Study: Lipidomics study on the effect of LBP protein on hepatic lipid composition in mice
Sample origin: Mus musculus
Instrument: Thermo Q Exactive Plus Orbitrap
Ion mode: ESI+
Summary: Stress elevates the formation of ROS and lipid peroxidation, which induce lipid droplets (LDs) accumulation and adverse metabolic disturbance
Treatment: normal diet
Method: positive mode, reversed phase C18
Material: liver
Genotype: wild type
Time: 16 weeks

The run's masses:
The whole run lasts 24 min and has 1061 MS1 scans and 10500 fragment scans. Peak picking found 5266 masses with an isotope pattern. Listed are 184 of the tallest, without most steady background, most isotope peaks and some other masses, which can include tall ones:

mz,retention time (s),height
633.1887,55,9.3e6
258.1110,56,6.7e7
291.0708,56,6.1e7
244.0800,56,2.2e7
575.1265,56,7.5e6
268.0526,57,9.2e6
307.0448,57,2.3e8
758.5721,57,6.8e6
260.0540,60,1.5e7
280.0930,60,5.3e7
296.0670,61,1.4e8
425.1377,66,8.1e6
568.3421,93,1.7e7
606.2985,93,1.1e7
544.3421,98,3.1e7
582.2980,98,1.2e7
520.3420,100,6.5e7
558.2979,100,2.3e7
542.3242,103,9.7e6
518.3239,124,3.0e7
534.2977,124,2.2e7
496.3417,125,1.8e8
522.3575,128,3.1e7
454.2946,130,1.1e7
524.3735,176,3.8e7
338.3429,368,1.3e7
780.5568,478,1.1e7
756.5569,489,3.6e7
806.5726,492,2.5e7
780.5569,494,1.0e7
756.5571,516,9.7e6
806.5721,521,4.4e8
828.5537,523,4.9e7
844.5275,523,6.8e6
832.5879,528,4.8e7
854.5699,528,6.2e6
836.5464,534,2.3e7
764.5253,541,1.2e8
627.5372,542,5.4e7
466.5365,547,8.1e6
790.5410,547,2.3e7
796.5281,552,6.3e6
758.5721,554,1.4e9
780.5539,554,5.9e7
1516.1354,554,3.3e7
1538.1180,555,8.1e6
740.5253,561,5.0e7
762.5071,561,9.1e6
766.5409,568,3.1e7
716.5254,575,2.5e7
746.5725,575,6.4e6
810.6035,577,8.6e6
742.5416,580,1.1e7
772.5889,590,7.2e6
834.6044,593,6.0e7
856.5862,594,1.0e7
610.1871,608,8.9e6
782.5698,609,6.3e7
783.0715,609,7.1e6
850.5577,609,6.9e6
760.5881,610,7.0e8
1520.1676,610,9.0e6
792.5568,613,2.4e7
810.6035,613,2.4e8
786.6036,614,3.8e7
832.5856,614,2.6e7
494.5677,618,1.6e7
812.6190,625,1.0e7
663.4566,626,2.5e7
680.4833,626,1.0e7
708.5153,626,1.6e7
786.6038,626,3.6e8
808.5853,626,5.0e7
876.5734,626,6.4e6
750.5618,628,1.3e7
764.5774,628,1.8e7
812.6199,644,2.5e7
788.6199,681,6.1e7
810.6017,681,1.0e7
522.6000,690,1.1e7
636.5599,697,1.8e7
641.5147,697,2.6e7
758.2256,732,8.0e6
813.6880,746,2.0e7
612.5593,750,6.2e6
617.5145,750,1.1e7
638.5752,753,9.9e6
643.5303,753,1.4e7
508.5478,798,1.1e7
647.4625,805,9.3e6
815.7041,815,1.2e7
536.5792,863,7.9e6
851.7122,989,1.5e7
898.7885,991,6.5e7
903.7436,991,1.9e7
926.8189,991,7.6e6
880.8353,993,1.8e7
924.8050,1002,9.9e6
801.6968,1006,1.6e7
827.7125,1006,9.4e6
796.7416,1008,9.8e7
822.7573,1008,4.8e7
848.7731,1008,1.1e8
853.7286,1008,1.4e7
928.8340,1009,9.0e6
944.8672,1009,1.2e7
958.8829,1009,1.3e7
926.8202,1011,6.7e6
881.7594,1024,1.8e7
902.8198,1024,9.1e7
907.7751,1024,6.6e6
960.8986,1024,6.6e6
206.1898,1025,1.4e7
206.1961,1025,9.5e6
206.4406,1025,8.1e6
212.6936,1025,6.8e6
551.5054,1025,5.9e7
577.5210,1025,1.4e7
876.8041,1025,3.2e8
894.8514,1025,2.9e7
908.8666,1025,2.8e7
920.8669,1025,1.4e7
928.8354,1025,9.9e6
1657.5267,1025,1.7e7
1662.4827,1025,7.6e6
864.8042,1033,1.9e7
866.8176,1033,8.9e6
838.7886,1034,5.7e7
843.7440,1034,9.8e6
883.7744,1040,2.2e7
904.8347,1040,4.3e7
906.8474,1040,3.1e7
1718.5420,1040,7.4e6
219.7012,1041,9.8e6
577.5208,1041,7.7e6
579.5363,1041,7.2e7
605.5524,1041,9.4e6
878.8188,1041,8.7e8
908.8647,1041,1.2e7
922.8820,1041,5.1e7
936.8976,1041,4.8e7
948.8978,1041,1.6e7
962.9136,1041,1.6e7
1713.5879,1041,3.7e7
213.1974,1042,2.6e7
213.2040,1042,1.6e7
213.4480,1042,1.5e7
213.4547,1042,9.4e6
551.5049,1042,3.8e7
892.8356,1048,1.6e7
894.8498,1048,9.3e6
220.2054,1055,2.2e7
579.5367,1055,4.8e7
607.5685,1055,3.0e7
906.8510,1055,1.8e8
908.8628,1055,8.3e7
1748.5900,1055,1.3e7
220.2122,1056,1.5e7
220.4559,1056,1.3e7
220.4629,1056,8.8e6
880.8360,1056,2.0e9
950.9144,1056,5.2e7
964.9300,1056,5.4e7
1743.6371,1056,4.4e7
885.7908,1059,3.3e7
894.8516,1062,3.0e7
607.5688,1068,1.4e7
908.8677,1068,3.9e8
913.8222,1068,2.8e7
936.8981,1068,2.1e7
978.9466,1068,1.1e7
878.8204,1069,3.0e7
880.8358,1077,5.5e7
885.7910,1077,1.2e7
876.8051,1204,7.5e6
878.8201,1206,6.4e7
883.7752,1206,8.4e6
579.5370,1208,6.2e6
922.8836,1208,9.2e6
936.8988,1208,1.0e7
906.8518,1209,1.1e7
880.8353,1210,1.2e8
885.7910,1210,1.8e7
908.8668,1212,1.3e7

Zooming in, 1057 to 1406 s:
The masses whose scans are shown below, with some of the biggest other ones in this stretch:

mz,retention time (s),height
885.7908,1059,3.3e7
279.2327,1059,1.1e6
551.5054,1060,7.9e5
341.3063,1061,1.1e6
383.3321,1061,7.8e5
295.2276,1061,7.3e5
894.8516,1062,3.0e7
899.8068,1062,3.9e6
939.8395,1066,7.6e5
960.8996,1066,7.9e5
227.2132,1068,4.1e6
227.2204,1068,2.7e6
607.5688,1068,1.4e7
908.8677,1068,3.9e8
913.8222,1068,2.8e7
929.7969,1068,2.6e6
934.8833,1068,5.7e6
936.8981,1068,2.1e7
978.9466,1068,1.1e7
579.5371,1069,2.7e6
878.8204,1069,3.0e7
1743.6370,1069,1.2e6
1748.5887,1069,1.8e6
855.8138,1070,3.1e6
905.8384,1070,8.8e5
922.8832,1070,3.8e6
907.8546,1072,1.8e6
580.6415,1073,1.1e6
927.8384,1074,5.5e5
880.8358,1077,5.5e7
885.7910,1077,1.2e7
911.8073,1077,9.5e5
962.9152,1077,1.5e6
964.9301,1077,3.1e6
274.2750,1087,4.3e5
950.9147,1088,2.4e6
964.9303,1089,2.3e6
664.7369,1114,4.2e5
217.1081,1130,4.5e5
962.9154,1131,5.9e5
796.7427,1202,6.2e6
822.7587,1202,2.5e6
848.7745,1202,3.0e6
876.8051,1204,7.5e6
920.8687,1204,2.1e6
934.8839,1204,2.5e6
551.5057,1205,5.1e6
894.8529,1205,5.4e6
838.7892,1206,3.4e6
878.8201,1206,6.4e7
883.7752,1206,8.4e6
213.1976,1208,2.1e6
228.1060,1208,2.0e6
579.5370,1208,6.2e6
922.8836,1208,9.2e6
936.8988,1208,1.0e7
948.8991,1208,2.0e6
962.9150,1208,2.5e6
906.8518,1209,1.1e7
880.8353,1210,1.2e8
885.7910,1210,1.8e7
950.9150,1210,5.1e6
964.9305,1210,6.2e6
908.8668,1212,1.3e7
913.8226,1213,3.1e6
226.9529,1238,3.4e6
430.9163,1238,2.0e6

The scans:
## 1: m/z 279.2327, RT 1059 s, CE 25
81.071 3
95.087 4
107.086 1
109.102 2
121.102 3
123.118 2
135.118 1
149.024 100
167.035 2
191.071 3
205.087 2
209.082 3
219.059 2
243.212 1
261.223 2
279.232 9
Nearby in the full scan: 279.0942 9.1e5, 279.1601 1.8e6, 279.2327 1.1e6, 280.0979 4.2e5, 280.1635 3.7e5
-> The ion is C18H31O2+. Some main peaks are unassigned, so the spectrum may be mixed. The spectrum may be mixed.

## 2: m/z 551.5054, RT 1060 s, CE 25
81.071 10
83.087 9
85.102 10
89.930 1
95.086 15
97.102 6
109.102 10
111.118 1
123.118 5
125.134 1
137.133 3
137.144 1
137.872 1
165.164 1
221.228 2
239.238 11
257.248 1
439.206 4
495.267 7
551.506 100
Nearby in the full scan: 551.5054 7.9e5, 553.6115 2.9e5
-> The ion is C35H67O4+.
Fragment ions:
  551.506: C35H67O4+ precursor
  221.228: C16H29+
  165.164: C12H21+
  137.133: C10H17+
  125.134: C9H17+
  123.118: C9H15+
  111.118: C8H15+
  109.102: C8H13+
  97.102: C7H13+
  95.086: C7H11+
  85.102: C6H13+
  83.087: C6H11+
  81.071: C6H9+

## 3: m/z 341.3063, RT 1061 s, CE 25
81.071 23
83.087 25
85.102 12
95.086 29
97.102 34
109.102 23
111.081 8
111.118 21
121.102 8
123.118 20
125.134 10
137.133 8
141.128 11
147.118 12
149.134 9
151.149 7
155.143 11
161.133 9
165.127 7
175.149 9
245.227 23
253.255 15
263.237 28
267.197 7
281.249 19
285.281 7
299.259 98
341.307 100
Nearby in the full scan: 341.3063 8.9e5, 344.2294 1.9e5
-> The ion is C21H41O3+. May be an in-source fragment.
Fragment ions:
  341.307: C21H41O3+ precursor
  285.281: C18H37O2+ loss of C3H4O
  253.255: C17H33O+ loss of C4H8O2
  245.227: C18H29+
  175.149: C13H19+
  161.133: C12H17+
  151.149: C11H19+
  149.134: C11H17+
  147.118: C11H15+
  141.128: C9H17O+
  137.133: C10H17+
  125.134: C9H17+
  123.118: C9H15+
  121.102: C9H13+
  111.118: C8H15+
  111.081: C7H11O+
  109.102: C8H13+
  97.102: C7H13+
  95.086: C7H11+
  85.102: C6H13+
  83.087: C6H11+
  81.071: C6H9+

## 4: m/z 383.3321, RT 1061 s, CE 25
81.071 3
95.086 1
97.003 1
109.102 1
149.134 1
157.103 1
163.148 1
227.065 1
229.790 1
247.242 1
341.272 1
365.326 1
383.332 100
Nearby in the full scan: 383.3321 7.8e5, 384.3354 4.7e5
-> The ion is C27H43O+. This scan alone may not settle the call.
Fragment ions:
  383.332: C27H43O+ precursor
  157.103: C12H13+
  149.134: C11H17+
  109.102: C8H13+
  95.086: C7H11+
  81.071: C6H9+
Structure candidates, most likely first:
  3,5-cholestadien-7-one, CC(C)CCCC(C)C1CCC2C3C(=O)C=C4C=CCCC4(C)C3CCC12C as [M+H]+ 43%
  7-Oxocholesterol, CC(C)CCCC(C)C1CCC2C3C(=O)C=C4CC(O)CCC4(C)C3CCC12C as [M+H-H2O]+ 12%
  CC(C)CCCC(C)C1CCC2C3C(C=O)=C4C=CCCC4(C)C3CCC12C as [M+H]+ 7%
  CC1=C(C#CC2=CCCC3(C)C2CCC3C(C)CCCC(C)C)CC(O)CC1 as [M+H]+ 5%
  CC(C)CCCC(C)C1CCC2C3CC(=O)C4=CC=CCC4(C)C3CCC12C as [M+H]+ 3%
  none of these 30%

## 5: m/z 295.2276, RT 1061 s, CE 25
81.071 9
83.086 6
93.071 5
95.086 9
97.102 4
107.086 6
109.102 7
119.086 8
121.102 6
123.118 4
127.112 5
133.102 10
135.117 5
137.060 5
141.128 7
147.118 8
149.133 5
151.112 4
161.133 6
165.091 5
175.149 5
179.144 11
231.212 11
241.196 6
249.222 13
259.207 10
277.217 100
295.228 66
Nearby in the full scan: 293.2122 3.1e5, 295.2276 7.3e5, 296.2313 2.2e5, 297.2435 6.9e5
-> Ion C18H31O3+, likely [M+H]+ of C18H30O3; structure open.

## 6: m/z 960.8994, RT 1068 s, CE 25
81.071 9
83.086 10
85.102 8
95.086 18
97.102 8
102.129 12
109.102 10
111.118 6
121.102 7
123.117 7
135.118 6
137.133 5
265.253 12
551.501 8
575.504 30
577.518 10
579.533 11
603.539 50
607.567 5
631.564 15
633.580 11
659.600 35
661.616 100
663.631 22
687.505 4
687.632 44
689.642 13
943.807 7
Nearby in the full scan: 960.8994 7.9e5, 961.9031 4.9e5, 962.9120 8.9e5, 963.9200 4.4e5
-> The ion is C61H118NO6+.
Fragment ions:
  687.632: C45H83O4+
  661.616: C43H81O4+
  603.539: C39H71O4+
  137.133: C10H17+
  135.118: C10H15+
  123.117: C9H15+
  121.102: C9H13+
  111.118: C8H15+
  109.102: C8H13+
  97.102: C7H13+
  95.086: C7H11+
  85.102: C6H13+
  83.086: C6H11+
  81.071: C6H9+

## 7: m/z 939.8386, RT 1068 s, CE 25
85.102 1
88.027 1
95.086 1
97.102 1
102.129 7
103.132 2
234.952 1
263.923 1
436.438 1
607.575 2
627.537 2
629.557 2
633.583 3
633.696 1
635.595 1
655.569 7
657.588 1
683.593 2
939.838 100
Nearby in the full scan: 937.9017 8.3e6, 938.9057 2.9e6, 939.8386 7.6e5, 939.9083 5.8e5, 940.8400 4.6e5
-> The ion is C59H112NaO6+. Class: Glycerolipids. Another ion of the same compound would help confirm this.
Fragment ions:
  939.838: C59H112NaO6+ precursor
  657.588: C43H77O4+
  655.569: C41H76NaO4+
  633.696: C44H89O+
  633.583: C39H78NaO4+
  629.557: C41H73O4+
  627.537: C39H72NaO4+
  97.102: C7H13+
  95.086: C7H11+
  85.102: C6H13+

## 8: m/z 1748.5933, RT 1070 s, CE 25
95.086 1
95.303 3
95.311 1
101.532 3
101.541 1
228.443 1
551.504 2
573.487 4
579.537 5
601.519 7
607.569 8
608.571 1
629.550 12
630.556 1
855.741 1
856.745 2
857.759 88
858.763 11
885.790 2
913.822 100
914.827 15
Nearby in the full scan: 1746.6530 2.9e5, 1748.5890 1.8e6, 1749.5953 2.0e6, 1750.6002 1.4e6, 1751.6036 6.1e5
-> The ion is C110H212NaO12+. Another ion of the same compound would help confirm this. Some main peaks are unassigned, so the spectrum may be mixed.

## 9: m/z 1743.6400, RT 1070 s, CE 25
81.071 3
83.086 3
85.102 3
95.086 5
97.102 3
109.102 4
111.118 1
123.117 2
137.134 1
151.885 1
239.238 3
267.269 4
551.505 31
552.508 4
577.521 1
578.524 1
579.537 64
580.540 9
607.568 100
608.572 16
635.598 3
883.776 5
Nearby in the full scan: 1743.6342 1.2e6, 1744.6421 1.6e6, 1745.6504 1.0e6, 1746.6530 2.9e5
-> The ion is C110H216NO12+. Another ion of the same compound would help confirm this. Some main peaks are unassigned, so the spectrum may be mixed.

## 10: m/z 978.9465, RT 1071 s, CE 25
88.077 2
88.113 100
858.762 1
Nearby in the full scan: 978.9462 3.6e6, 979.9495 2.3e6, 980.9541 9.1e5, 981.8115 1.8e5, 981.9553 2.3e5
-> The ion is C62H124NO6+.

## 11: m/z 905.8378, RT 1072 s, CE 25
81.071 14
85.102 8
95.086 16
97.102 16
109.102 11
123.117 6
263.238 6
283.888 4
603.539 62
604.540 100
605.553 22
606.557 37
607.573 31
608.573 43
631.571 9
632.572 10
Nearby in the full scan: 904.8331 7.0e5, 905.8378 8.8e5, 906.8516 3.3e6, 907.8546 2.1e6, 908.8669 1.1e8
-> The ion is C57H110NO6+. The selected precursor is its M+1 isotope peak.

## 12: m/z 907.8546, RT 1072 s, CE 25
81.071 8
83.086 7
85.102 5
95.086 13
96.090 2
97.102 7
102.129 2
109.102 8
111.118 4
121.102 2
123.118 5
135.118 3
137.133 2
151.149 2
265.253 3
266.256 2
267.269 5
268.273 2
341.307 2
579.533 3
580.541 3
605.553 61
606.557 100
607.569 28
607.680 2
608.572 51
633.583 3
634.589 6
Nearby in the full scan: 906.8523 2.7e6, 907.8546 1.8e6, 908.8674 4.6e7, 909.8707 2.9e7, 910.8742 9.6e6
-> The ion is C57H112NO6+. The selected precursor is its M+1 isotope peak.

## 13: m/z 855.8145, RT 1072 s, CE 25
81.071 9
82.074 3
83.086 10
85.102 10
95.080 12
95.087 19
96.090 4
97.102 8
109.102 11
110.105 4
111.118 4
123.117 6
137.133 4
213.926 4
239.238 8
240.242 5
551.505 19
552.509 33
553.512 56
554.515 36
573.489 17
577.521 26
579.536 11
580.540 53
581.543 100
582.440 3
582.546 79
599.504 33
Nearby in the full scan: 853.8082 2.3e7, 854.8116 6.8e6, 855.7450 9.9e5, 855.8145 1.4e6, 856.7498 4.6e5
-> Small ions: 123.117 C9H15+, 109.102 C8H13+, 97.102 C7H13+, 95.087 C7H11+, 85.102 C6H13+, 83.086 C6H11+, 81.071 C6H9+. No formula scored well. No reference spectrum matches.

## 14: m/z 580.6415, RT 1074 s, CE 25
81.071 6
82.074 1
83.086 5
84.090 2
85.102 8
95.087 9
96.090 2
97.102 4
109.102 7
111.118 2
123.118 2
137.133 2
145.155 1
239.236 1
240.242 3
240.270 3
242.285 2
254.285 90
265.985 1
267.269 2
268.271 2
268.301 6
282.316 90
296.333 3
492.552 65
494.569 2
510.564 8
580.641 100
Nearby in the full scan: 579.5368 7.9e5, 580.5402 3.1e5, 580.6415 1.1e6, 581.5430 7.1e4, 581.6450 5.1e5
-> The ion is C39H82NO+.

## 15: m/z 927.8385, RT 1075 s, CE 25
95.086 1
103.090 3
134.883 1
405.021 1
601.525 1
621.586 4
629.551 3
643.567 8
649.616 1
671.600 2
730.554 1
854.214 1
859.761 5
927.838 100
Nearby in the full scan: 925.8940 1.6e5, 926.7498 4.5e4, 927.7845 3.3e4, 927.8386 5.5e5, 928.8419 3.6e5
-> Ion formula probably C58H112NaO6+.
Fragment ions:
  927.838: C58H112NaO6+ precursor
  671.600: C42H80NaO4+
  643.567: C40H76NaO4+
  629.551: C39H74NaO4+
  95.086: C7H11+

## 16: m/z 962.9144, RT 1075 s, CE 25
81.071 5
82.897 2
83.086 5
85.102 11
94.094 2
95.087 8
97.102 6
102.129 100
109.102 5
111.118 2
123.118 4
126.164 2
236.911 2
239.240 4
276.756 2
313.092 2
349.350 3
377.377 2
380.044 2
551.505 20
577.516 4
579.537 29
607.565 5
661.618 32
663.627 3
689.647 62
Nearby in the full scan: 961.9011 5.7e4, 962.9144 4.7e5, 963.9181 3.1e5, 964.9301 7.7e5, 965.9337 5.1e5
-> Ion formula probably C61H120NO6+.
Fragment ions:
  661.618: C43H81O4+
  123.118: C9H15+
  109.102: C8H13+
  97.102: C7H13+
  95.087: C7H11+
  85.102: C6H13+
  83.086: C6H11+
  81.071: C6H9+

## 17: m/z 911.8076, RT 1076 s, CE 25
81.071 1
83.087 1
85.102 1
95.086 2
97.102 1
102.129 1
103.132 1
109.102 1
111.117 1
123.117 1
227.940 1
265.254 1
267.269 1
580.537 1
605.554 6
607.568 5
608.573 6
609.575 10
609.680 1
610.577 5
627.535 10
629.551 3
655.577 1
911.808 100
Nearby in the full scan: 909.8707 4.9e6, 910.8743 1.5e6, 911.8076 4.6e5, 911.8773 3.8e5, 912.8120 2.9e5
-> Ion formula probably C57H108NaO6+.
Fragment ions:
  911.808: C57H108NaO6+ precursor
  629.551: C39H74NaO4+
  627.535: C39H72NaO4+
  607.568: C37H76NaO4+
  265.254: C18H33O+
  123.117: C9H15+
  111.117: C8H15+
  109.102: C8H13+
  97.102: C7H13+
  95.086: C7H11+
  85.102: C6H13+
  83.087: C6H11+
  81.071: C6H9+

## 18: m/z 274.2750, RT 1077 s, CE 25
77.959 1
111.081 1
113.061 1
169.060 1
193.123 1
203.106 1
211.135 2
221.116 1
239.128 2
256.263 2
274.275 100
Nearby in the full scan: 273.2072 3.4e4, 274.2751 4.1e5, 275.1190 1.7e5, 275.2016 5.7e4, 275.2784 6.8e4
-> Ion formula probably C16H36NO2+.

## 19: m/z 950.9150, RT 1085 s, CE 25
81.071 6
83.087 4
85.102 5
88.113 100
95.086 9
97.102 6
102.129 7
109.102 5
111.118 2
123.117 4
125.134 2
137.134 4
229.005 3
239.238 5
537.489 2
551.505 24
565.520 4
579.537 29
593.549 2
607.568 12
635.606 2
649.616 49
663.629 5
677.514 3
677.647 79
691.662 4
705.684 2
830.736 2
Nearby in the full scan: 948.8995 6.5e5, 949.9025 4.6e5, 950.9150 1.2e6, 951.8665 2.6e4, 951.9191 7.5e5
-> The ion is C60H120NO6+. Class: Glycerolipids.
Fragment ions:
  677.647: C44H85O4+
  649.616: C42H81O4+
  579.537: C37H71O4+
  239.238: C16H31O+
  137.134: C10H17+
  109.102: C8H13+
  97.102: C7H13+
  95.086: C7H11+
  85.102: C6H13+
  83.087: C6H11+
  81.071: C6H9+

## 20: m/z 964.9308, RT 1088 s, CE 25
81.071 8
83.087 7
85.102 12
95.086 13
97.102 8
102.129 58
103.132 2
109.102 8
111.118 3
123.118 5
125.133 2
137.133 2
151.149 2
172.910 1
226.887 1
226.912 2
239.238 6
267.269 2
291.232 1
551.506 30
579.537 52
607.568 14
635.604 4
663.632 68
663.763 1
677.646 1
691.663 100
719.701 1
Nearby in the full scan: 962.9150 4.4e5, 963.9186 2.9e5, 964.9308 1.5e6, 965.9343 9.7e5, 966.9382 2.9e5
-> The ion is C61H122NO6+.
Fragment ions:
  691.663: C45H87O4+
  663.632: C43H83O4+
  551.506: C35H67O4+
  239.238: C16H31O+
  123.118: C9H15+
  109.102: C8H13+
  97.102: C7H13+
  95.086: C7H11+
  85.102: C6H13+
  83.087: C6H11+
  81.071: C6H9+

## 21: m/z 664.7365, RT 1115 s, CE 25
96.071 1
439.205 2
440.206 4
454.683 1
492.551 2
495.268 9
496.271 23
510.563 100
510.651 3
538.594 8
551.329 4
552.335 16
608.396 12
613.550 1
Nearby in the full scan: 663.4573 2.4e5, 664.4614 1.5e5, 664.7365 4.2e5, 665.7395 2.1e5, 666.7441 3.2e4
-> Candidate ion formulas, none certain: C45H94NO+ 0.12. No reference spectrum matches.

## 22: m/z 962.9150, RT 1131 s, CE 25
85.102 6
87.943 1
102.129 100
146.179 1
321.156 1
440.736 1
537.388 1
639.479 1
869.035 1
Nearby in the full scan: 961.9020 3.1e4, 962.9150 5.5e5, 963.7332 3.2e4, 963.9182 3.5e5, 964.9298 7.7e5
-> The ion is C61H120NO6+.
Fragment ions:
  85.102: C6H13+

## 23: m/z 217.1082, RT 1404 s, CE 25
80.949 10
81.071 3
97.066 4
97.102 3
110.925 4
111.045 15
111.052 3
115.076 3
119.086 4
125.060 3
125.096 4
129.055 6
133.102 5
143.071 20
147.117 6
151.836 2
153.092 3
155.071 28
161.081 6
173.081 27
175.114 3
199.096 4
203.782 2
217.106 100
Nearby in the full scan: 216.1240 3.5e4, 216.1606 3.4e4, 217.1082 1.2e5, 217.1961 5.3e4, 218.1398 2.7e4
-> Mass differences fit CH2O2 + H2O to 153.092. Small ions: 155.071 C8H11O3+, 129.055 C6H9O3+, 115.076 C6H11O2+, 111.045 C6H7O2+, 97.102 C7H13+, 97.066 C6H9O+, 81.071 C6H9+. No formula scored well. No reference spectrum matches.

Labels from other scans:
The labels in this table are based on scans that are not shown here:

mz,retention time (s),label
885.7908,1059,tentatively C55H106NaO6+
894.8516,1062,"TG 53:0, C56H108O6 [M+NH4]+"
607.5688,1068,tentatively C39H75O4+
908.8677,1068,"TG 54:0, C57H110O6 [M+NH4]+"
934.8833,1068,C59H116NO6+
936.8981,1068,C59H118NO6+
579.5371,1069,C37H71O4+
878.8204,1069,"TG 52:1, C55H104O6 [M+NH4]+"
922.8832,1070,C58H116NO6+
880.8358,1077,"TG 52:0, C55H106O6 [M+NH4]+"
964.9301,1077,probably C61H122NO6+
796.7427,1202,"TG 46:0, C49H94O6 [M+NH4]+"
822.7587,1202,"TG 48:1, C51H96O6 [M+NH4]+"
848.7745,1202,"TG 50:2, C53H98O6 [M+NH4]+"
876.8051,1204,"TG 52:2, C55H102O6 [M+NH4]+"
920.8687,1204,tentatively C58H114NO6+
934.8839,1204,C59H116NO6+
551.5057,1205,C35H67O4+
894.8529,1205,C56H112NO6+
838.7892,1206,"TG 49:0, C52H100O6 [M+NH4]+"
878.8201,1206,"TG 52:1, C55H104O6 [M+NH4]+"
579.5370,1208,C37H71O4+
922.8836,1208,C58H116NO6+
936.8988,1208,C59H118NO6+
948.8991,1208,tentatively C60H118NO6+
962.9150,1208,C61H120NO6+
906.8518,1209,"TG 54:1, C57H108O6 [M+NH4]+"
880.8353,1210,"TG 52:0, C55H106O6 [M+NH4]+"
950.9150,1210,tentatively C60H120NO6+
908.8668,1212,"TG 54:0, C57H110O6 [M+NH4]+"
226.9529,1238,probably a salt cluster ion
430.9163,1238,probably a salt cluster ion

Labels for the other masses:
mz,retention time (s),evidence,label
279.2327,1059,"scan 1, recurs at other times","probably C18H31O2+ (the spectrum may be mixed) (perhaps background, or a peak's tail)"
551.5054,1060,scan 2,C35H67O4+
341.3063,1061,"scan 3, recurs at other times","C21H41O3+ (perhaps background, or a peak's tail)"
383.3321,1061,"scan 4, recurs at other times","probably C27H43O+ (perhaps background, or a peak's tail)"
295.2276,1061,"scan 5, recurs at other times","probably C18H30O3 [M+H]+ (perhaps background, or a peak's tail)"
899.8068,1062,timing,probably [M+Na]+ of the molecule that gives 894.8516 (TG 53:0)
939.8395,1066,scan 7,probably C59H112NaO6+
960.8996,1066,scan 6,C61H118NO6+
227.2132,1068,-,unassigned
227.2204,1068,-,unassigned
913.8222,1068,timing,probably [M+Na]+ of the molecule that gives 908.8677 (TG 54:0)
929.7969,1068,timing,probably [M+K]+ of the molecule that gives 908.8677 (TG 54:0)
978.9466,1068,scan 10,C62H124NO6+
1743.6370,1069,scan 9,probably C110H216NO12+ (the spectrum may be mixed)
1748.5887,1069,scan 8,probably C110H212NaO12+ (the spectrum may be mixed)
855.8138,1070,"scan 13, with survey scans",probably an isotope peak of 852.8046
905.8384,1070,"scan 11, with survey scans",probably an isotope peak of 904.8356
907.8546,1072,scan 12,perhaps an isotope peak of C57H112NO6+
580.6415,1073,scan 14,probably C39H82NO+
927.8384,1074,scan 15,tentatively C58H112NaO6+
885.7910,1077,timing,probably [M+Na]+ of the molecule that gives 880.8358 (TG 52:0)
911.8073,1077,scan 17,tentatively C57H108NaO6+
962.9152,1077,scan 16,tentatively C61H120NO6+
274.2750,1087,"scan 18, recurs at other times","tentatively C16H36NO2+ (perhaps background, or a peak's tail)"
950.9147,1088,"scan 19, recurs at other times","C60H120NO6+ (perhaps background, or a peak's tail)"
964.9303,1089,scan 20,C61H122NO6+
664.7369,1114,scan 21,unassigned
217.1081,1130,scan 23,unassigned
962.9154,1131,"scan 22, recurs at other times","C61H120NO6+ (perhaps background, or a peak's tail)"
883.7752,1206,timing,probably [M+Na]+ of the molecule that gives 878.8201 (TG 52:1)
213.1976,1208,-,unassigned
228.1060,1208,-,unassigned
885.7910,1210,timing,probably [M+Na]+ of the molecule that gives 880.8353 (TG 52:0)
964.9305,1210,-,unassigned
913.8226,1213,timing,probably [M+Na]+ of the molecule that gives 908.8668 (TG 54:0)

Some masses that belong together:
- At 1062 s, 2 masses probably come from one molecule, TG 53:0 (C56H108O6): 894.8516 [M+NH4]+ and 899.8068 [M+Na]+.
- At 1068 s, 3 masses probably come from one molecule, TG 54:0 (C57H110O6): 908.8677 [M+NH4]+, 913.8222 [M+Na]+ and 929.7969 [M+K]+.
- At 1077 s, 2 masses probably come from one molecule, TG 52:0 (C55H106O6): 880.8358 [M+NH4]+ and 885.7910 [M+Na]+.
- At 1206 s, 2 masses probably come from one molecule, TG 52:1 (C55H104O6): 878.8201 [M+NH4]+ and 883.7752 [M+Na]+.
- At 1210 s, 2 masses probably come from one molecule, TG 52:0 (C55H106O6): 880.8353 [M+NH4]+ and 885.7910 [M+Na]+.
- At 1212 s, 2 masses probably come from one molecule, TG 54:0 (C57H110O6): 908.8668 [M+NH4]+ and 913.8226 [M+Na]+.